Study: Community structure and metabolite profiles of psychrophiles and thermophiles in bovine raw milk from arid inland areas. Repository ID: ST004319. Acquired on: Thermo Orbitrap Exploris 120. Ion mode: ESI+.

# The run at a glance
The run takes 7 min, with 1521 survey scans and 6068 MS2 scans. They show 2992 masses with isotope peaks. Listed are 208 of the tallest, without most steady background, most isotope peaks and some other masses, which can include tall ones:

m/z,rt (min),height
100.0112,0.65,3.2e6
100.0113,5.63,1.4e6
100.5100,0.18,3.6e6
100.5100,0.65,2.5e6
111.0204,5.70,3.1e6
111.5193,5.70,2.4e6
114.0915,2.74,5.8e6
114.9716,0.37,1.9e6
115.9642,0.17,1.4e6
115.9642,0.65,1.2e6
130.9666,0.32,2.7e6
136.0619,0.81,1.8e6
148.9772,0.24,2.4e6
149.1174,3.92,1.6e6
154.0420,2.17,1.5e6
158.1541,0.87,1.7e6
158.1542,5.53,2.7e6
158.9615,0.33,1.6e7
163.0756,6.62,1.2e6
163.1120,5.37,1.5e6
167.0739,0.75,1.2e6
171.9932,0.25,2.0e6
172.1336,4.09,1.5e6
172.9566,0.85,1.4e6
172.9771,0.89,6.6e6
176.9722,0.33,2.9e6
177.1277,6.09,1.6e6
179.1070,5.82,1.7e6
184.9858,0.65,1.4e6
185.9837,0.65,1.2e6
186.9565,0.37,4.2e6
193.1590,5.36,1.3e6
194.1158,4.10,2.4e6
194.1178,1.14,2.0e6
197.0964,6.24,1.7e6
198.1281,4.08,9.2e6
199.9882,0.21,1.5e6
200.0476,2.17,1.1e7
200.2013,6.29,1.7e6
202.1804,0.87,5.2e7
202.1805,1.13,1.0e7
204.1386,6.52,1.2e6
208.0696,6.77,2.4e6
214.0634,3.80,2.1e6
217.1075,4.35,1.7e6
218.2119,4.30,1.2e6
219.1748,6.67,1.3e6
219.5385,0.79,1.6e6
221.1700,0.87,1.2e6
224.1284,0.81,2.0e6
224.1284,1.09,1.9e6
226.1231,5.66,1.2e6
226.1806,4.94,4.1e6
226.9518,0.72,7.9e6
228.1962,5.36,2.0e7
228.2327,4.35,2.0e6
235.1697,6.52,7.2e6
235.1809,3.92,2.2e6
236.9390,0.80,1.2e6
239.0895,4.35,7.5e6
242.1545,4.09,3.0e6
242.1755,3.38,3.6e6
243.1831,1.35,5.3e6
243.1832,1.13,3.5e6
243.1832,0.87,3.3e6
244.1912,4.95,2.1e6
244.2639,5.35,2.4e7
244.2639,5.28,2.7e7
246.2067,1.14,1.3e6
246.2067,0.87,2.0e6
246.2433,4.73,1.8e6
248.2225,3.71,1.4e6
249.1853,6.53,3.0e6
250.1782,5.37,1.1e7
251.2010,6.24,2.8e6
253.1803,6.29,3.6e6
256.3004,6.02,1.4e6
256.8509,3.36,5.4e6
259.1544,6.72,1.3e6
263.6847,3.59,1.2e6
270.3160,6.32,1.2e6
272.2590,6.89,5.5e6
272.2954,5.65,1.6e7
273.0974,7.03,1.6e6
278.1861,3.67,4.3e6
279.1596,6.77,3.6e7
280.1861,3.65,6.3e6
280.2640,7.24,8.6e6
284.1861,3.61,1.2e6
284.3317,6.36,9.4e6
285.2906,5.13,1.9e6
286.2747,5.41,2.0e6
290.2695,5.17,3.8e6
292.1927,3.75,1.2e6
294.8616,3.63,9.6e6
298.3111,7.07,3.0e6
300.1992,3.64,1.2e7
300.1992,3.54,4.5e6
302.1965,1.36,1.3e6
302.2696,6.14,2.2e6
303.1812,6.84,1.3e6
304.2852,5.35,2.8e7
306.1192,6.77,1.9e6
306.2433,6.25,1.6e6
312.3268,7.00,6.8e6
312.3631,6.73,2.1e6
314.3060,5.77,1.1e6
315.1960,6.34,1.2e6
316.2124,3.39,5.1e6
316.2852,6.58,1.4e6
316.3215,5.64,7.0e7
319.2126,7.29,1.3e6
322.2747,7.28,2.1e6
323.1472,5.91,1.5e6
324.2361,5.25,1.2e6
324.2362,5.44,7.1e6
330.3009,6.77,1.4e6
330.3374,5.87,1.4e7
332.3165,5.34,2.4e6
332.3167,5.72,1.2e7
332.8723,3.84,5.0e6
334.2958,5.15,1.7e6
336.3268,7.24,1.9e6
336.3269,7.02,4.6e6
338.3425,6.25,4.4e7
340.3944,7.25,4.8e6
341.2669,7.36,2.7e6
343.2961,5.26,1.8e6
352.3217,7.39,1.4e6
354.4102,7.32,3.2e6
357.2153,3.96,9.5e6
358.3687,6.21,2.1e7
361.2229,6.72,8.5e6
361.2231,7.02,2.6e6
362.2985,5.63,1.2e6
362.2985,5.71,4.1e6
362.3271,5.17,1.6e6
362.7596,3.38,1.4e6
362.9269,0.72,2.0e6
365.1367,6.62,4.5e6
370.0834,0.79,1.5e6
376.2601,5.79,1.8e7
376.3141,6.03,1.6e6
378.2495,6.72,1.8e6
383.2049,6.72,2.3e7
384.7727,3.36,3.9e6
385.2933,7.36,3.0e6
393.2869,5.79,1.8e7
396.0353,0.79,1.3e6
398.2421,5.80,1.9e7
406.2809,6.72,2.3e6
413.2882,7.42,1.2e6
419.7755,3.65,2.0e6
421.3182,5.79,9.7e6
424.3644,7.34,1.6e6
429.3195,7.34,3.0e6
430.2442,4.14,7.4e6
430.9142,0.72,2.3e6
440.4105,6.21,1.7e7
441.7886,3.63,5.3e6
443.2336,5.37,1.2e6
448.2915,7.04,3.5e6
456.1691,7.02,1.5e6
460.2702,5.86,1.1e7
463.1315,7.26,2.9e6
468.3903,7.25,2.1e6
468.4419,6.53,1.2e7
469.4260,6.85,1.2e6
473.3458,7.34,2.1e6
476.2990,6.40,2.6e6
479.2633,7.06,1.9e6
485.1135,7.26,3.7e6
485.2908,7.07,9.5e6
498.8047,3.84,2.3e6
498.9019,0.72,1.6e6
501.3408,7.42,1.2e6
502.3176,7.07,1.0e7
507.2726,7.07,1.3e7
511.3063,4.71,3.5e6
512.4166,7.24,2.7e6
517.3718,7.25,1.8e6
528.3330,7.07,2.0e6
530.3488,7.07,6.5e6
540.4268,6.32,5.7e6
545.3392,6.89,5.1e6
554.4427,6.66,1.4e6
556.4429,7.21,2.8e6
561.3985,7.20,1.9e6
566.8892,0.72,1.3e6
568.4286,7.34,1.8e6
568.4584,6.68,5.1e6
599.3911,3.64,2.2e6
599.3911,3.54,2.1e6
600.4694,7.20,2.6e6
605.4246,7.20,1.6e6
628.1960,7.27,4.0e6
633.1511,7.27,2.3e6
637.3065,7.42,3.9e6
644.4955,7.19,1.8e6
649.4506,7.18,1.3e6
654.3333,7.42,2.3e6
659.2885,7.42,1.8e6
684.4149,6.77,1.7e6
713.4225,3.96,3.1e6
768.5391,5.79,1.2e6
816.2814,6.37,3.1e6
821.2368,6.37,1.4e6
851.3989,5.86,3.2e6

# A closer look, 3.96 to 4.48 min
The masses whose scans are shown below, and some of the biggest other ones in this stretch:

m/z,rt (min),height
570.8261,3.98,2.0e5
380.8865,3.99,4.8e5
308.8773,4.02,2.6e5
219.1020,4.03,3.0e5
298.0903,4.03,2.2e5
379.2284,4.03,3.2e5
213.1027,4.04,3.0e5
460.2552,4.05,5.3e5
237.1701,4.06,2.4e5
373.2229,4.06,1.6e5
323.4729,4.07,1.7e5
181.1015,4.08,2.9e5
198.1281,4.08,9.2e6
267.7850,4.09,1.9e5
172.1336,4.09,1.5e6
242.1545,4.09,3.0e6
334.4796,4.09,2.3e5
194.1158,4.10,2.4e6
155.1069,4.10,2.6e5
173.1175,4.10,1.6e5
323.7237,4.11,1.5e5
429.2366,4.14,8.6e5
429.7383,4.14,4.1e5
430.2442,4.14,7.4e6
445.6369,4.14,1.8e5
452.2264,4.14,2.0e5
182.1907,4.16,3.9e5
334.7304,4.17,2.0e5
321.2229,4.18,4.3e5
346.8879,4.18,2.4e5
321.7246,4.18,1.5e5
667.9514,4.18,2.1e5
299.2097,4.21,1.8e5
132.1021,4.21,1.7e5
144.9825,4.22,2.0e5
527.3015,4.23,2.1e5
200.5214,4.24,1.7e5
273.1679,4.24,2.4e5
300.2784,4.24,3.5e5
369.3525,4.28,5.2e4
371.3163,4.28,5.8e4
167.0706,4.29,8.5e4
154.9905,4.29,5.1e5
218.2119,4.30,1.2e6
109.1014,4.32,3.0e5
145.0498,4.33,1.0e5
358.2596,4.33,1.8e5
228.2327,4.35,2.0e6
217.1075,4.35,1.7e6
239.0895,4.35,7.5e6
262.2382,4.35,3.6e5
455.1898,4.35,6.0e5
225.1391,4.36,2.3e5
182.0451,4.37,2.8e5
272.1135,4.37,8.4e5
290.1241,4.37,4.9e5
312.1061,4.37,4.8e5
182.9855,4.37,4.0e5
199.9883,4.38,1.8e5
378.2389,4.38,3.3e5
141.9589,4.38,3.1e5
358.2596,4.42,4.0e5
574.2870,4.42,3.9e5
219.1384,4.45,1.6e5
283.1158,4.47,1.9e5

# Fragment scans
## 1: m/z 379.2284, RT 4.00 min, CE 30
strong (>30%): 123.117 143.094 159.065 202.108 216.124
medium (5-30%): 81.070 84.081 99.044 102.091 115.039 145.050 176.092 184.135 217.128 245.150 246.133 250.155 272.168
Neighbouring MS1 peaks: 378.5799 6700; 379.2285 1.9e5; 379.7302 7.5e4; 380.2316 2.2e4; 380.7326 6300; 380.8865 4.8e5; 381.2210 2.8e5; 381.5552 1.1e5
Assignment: Fragments with one fitting formula: 159.065 C7H11O4+, 123.117 C9H15+, 115.039 C5H7O3+, 102.091 C5H12NO+, 99.044 C5H7O2+, 84.081 C5H10N+, 81.070 C6H9+.

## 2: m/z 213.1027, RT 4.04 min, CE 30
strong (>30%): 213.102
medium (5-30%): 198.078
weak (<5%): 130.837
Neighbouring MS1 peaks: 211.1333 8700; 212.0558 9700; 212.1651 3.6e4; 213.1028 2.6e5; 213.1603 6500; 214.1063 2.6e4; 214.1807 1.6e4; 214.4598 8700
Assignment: Composition C13H13N2O+; not identified further. This scan alone may not settle the call. Estimated probability 0.93.
Chance of each structure for C13H12N2O [M+H]+: Harmine, COc1ccc2c(c1)[nH]c1c(C)nccc12, p=35%; 6-Methoxyharman, COc1ccc2[nH]c3c(C)nccc3c2c1, p=8%; 4-methoxy-6-methyl-9H-pyrido[3,4-b]indole, COc1cncc2[nH]c3ccc(C)cc3c12, p=4%; other, p=53%
Assigned peaks: 198.078: C12H10N2O+•; 213.102: precursor

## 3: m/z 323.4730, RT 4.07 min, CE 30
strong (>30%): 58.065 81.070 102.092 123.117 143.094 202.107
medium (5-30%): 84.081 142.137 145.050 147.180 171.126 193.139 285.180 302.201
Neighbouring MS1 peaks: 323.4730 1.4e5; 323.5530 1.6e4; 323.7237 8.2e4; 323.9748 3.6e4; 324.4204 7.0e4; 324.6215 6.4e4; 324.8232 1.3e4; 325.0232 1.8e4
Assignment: Fragments with one fitting formula: 123.117 C9H15+, 102.092 C5H12NO+, 84.081 C5H10N+, 81.070 C6H9+, 58.065 C3H8N+. The spectrum may be mixed.

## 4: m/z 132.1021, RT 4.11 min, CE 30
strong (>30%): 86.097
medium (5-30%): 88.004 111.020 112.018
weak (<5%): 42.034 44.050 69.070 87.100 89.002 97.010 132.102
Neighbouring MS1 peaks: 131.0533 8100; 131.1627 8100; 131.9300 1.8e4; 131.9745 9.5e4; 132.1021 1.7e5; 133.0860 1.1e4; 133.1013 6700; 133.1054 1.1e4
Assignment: Ion C6H14NO2+, likely [M+H]+ of C6H13NO2; structure open. Estimated probability 0.93. Likely class: Carboxylic acids and derivatives. This scan alone may not settle the call.
Chance of each structure for C6H13NO2 [M+H]+: Leucine, CC(C)CC(N)C(=O)O, p=12%; Isoleucine, CCC(C)C(N)C(=O)O, p=6%; Norleucine, CCCCC(N)C(=O)O, p=4%; other, p=78%
Assigned peaks: 86.097: C5H12N+ loss of CH2O2; 132.102: precursor

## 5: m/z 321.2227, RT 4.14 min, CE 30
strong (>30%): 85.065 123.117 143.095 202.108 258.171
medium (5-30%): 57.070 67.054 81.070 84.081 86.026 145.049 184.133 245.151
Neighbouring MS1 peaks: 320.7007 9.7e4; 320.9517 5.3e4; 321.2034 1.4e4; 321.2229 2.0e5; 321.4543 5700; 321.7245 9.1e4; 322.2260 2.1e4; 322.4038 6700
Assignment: Likely multiply charged ion. Another ion of the same compound would help confirm this. Estimated probability 0.90. The spectrum may be mixed.

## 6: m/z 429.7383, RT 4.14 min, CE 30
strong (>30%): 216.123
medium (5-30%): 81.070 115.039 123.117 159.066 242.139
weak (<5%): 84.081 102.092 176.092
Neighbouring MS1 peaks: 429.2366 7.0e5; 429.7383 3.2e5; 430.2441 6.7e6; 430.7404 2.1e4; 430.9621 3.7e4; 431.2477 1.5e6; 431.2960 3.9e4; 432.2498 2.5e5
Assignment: Fragments with one fitting formula: 159.066 C7H11O4+, 123.117 C9H15+, 115.039 C5H7O3+, 81.070 C6H9+. The spectrum may be mixed.

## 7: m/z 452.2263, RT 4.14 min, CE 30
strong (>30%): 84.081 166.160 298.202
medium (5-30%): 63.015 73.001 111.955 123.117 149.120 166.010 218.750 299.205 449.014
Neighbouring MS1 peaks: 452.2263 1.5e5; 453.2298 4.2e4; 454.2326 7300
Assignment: [M+Na]+ of C21H35NO8; best candidate, uncertain: COC(=O)CCC(=O)OCCN1C(C)(C)CC(OC(=O)CCC(=O)OC)CC1(C)C. Estimated probability 0.50.
Chance of each structure for C21H35NO8 [M+Na]+: COC(=O)CCC(=O)OCCN1C(C)(C)CC(OC(=O)CCC(=O)OC)CC1(C)C, p=50%; other, p=50%
Assigned peaks: 84.081: C5H10N+; 123.117: C9H15+; 166.160: C11H20N+; 298.202: C16H28NO4+

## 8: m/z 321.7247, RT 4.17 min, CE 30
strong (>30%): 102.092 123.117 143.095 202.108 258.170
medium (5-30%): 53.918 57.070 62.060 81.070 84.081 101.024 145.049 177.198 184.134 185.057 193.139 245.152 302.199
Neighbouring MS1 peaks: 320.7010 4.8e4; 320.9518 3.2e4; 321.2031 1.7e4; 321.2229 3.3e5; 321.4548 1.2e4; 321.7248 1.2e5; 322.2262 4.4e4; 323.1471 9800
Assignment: Fragments with one fitting formula: 102.092 C5H12NO+, 101.024 C4H5O3+, 84.081 C5H10N+, 81.070 C6H9+, 62.060 C2H8NO+, 57.070 C4H9+. The spectrum may be mixed.

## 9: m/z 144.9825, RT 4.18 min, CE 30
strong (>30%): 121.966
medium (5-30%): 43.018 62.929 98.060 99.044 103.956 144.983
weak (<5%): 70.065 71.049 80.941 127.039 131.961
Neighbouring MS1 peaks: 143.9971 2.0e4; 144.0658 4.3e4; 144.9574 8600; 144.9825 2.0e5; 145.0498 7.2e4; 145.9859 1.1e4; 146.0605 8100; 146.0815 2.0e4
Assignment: Likely inorganic or metal-containing ion. This scan alone may not settle the call. Estimated probability 0.78.

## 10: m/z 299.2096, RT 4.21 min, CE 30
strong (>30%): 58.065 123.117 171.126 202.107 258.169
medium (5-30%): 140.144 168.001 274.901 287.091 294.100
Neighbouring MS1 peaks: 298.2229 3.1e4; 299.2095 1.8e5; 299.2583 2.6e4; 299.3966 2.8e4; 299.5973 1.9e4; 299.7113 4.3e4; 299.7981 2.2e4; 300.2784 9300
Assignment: Fragments with one fitting formula: 140.144 C9H18N+, 123.117 C9H15+, 58.065 C3H8N+.

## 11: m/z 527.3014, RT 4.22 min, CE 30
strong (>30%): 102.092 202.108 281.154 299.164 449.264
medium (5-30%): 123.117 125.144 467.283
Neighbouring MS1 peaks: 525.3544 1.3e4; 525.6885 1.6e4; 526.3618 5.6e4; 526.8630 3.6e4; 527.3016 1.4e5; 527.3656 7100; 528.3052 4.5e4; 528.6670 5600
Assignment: Tentative composition C31H43O7+. This scan alone may not settle the call. Some main peaks are unassigned, so the spectrum may be mixed.

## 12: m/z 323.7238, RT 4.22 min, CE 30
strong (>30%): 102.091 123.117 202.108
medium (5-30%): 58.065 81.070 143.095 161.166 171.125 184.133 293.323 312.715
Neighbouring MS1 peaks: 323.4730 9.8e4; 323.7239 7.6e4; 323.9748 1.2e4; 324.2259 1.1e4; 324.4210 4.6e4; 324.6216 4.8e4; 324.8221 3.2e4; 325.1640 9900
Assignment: Fragments with one fitting formula: 123.117 C9H15+, 102.091 C5H12NO+, 81.070 C6H9+, 58.065 C3H8N+. The spectrum may be mixed.

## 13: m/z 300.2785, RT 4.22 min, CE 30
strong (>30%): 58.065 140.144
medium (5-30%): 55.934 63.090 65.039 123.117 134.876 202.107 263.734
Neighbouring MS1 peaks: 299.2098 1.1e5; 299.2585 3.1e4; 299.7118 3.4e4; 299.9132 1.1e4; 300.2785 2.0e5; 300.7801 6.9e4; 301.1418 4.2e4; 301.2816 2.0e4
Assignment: Fragments with one fitting formula: 65.039 C5H5+, 58.065 C3H8N+.

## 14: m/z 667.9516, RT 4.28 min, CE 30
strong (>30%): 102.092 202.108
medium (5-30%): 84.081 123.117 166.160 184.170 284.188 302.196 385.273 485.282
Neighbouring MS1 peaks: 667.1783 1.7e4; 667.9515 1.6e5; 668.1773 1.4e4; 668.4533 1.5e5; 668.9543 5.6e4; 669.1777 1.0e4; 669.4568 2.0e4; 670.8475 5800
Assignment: Fragments with one fitting formula: 166.160 C11H20N+, 123.117 C9H15+, 102.092 C5H12NO+, 84.081 C5H10N+. The spectrum may be mixed.

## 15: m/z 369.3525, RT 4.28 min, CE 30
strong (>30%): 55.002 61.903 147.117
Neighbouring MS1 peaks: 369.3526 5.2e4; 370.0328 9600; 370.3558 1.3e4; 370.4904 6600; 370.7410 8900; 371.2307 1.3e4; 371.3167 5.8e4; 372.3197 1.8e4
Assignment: Tentative composition C27H45+. This scan alone may not settle the call. Some main peaks are unassigned, so the spectrum may be mixed.

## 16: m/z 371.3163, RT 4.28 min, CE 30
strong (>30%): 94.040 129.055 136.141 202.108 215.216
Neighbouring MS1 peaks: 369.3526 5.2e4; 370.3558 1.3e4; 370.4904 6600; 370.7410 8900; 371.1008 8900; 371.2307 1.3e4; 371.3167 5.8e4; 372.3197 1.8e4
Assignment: Tentative composition C22H43O4+. Some main peaks are unassigned, so the spectrum may be mixed.

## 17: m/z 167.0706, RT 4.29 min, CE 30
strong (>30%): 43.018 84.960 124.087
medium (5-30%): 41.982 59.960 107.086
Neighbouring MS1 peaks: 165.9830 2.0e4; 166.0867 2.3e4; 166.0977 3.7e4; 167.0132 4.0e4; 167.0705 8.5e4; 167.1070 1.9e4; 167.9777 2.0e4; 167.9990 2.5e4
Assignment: Tentative composition C9H11O3+. Some main peaks are unassigned, so the spectrum may be mixed.

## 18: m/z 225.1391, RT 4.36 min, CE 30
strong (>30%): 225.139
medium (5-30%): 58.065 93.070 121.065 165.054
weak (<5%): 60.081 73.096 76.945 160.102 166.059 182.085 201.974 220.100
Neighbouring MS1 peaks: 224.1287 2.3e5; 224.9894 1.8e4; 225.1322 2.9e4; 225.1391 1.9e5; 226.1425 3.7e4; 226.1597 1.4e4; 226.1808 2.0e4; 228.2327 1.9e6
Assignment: Fragments with one fitting formula: 93.070 C7H9+, 60.081 C3H10N+, 58.065 C3H8N+.

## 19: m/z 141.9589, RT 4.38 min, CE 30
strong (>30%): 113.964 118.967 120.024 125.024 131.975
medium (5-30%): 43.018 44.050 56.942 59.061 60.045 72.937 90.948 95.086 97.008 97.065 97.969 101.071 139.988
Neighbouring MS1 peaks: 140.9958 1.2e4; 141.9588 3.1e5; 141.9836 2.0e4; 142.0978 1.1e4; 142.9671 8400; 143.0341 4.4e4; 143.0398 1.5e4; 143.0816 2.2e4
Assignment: Likely inorganic or metal-containing ion. Estimated probability 0.80.

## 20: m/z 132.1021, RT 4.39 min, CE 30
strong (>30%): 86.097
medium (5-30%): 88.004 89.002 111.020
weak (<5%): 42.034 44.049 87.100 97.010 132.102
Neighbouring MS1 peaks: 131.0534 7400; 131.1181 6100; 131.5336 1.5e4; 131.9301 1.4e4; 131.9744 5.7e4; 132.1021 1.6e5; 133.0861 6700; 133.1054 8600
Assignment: [M+H]+ of C6H13NO2; a weak lead is Leucine, CC(C)CC(N)C(=O)O or something close to it. Estimated probability 0.63. Likely class: Carboxylic acids and derivatives.
Assigned peaks: 86.097: C5H12N+ loss of CH2O2; 132.102: precursor

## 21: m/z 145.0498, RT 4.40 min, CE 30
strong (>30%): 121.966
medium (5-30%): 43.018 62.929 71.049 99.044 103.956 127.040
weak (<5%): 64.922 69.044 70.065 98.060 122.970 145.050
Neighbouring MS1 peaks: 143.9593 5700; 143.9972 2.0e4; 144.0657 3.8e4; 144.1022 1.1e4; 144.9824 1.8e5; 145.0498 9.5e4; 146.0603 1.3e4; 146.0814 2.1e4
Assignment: Composition C6H9O4+; not identified further. Some main peaks are unassigned, so the spectrum may be mixed. The spectrum may be mixed.

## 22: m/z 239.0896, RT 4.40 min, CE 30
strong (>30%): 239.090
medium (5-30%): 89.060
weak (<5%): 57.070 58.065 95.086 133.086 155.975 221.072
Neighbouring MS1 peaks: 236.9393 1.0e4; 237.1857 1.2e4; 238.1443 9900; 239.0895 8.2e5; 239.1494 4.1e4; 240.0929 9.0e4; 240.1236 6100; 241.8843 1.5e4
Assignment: Ion C10H16NaO5+, likely [M+Na]+ of C10H16O5; structure open. This scan alone may not settle the call. Estimated probability 0.70.
Assigned peaks: 57.070: C4H9+; 89.060: C4H9O2+; 95.086: C7H11+; 133.086: C6H13O3+; 239.090: precursor

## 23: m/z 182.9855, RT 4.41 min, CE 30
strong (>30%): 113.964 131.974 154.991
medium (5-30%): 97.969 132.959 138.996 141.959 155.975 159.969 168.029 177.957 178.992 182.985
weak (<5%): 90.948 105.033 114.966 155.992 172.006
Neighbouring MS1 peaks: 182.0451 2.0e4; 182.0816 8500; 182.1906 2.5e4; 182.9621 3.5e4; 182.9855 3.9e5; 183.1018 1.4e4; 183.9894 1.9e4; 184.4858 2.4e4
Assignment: Likely inorganic or metal-containing ion. Estimated probability 0.80.

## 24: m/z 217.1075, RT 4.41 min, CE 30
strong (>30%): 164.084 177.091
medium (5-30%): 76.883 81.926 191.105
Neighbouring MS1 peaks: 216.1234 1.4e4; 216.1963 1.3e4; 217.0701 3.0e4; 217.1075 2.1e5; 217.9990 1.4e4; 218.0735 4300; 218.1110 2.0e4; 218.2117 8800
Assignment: Elutes with scan 22, and together they fit one molecule, C10H16O5, as [M+Na]+ there and [M+H]+ here. The ion is then C10H17O5+.

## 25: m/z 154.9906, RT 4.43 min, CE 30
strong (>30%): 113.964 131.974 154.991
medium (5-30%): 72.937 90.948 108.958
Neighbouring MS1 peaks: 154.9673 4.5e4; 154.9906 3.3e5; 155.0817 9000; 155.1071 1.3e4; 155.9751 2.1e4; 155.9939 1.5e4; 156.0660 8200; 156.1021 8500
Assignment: Likely inorganic or metal-containing ion. Estimated probability 0.80.

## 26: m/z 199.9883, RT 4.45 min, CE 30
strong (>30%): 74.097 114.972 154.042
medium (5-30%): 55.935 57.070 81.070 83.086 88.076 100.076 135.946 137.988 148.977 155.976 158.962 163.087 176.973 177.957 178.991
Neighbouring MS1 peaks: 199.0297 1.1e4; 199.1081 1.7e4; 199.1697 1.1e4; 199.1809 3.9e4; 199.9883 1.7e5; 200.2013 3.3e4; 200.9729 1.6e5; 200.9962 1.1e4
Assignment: Likely iron adduct ion: FeC5H8N2O3+. Estimated probability 0.95.

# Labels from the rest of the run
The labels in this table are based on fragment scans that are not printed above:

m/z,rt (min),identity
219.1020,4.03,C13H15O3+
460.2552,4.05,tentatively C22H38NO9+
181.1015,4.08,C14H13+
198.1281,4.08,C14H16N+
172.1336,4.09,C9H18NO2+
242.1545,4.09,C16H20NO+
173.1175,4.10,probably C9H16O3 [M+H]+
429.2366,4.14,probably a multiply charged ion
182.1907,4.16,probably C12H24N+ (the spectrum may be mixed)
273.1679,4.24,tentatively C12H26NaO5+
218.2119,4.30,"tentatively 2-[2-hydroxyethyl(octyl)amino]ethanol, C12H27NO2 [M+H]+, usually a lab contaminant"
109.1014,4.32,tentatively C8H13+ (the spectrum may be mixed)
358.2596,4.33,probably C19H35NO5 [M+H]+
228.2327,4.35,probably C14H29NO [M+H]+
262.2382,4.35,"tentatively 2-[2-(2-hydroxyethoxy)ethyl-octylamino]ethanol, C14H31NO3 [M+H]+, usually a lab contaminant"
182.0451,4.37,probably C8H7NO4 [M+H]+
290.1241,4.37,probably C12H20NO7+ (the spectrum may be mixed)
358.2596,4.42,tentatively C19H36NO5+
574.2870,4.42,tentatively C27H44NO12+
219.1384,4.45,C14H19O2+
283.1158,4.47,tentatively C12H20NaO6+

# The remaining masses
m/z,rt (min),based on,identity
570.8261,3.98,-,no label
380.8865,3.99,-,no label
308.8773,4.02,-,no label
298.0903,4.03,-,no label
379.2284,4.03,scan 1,no label
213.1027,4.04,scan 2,probably C13H13N2O+
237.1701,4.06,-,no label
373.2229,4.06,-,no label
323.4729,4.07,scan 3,no label
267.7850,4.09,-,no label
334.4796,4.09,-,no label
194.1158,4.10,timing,probably [M+Na]+ of the molecule that gives 172.1336 (C9H17NO2)
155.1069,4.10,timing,probably [M+H-NH3]+ of the molecule that gives 172.1336 (C9H17NO2)
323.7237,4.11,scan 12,no label
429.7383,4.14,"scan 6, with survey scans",probably an isotope peak of 429.2366
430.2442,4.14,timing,"probably [M+H]+ of the molecule that gives 452.2264 (C21H35NO8), usually a lab contaminant"
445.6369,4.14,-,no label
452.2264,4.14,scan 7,"tentatively COC(=O)CCC(=O)OCCN1C(C)(C)CC(OC(=O)CCC(=O)OC)CC1(C)C, C21H35NO8 [M+Na]+, usually a lab contaminant"
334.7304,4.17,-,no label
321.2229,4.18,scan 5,probably a multiply charged ion
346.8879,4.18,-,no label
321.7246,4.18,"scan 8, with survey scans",probably an isotope peak of 321.2229
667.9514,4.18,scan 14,no label
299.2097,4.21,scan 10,no label
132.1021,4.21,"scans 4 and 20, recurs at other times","tentatively Leucine or an isomer, C6H13NO2 [M+H]+ (perhaps background, or a peak's tail)"
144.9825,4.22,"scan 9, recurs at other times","probably an inorganic or metal-containing ion (perhaps background, or a peak's tail)"
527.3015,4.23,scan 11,tentatively C31H43O7+ (the spectrum may be mixed)
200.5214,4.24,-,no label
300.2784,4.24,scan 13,no label
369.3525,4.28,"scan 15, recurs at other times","tentatively C27H45+ (the spectrum may be mixed) (perhaps background, or a peak's tail)"
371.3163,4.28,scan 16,tentatively C22H43O4+ (the spectrum may be mixed)
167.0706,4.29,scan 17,tentatively C9H11O3+ (the spectrum may be mixed)
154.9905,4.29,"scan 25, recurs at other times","probably an inorganic or metal-containing ion (perhaps background, or a peak's tail)"
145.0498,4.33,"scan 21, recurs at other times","probably C6H9O4+ (the spectrum may be mixed) (perhaps background, or a peak's tail)"
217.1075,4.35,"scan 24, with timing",probably [M+H]+ of the molecule that gives 239.0895 (C10H16O5)
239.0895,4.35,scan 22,probably C10H16O5 [M+Na]+
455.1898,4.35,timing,probably [2M+Na]+ of the molecule that gives 239.0895 (C10H16O5)
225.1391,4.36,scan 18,no label
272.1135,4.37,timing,probably [M+H-H2O]+ of the molecule that gives 290.1241 (C12H19NO7)
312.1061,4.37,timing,probably [M+Na]+ of the molecule that gives 290.1241 (C12H19NO7)
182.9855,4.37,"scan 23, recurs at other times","probably an inorganic or metal-containing ion (perhaps background, or a peak's tail)"
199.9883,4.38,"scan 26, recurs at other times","probably an iron adduct ion (perhaps background, or a peak's tail)"
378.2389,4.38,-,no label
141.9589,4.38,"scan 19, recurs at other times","probably an inorganic or metal-containing ion (perhaps background, or a peak's tail)"

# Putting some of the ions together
- At 4.09 min, 3 masses probably come from one molecule, C9H17NO2: 172.1336 [M+H]+, 194.1158 [M+Na]+ and 155.1069 [M+H-NH3]+.
- At 4.14 min, 2 masses probably come from one molecule, tentatively COC(=O)CCC(=O)OCCN1C(C)(C)CC(OC(=O)CCC(=O)OC)CC1(C)C (C21H35NO8), usually a lab contaminant: 452.2264 [M+Na]+ and 430.2442 [M+H]+.
- At 4.35 min, 3 masses probably come from one molecule, C10H16O5: 239.0895 [M+Na]+, 217.1075 [M+H]+ and 455.1898 [2M+Na]+.
- At 4.37 min, 3 masses probably come from one molecule, C12H19NO7: 290.1241 [M+H]+, 312.1061 [M+Na]+ and 272.1135 [M+H-H2O]+.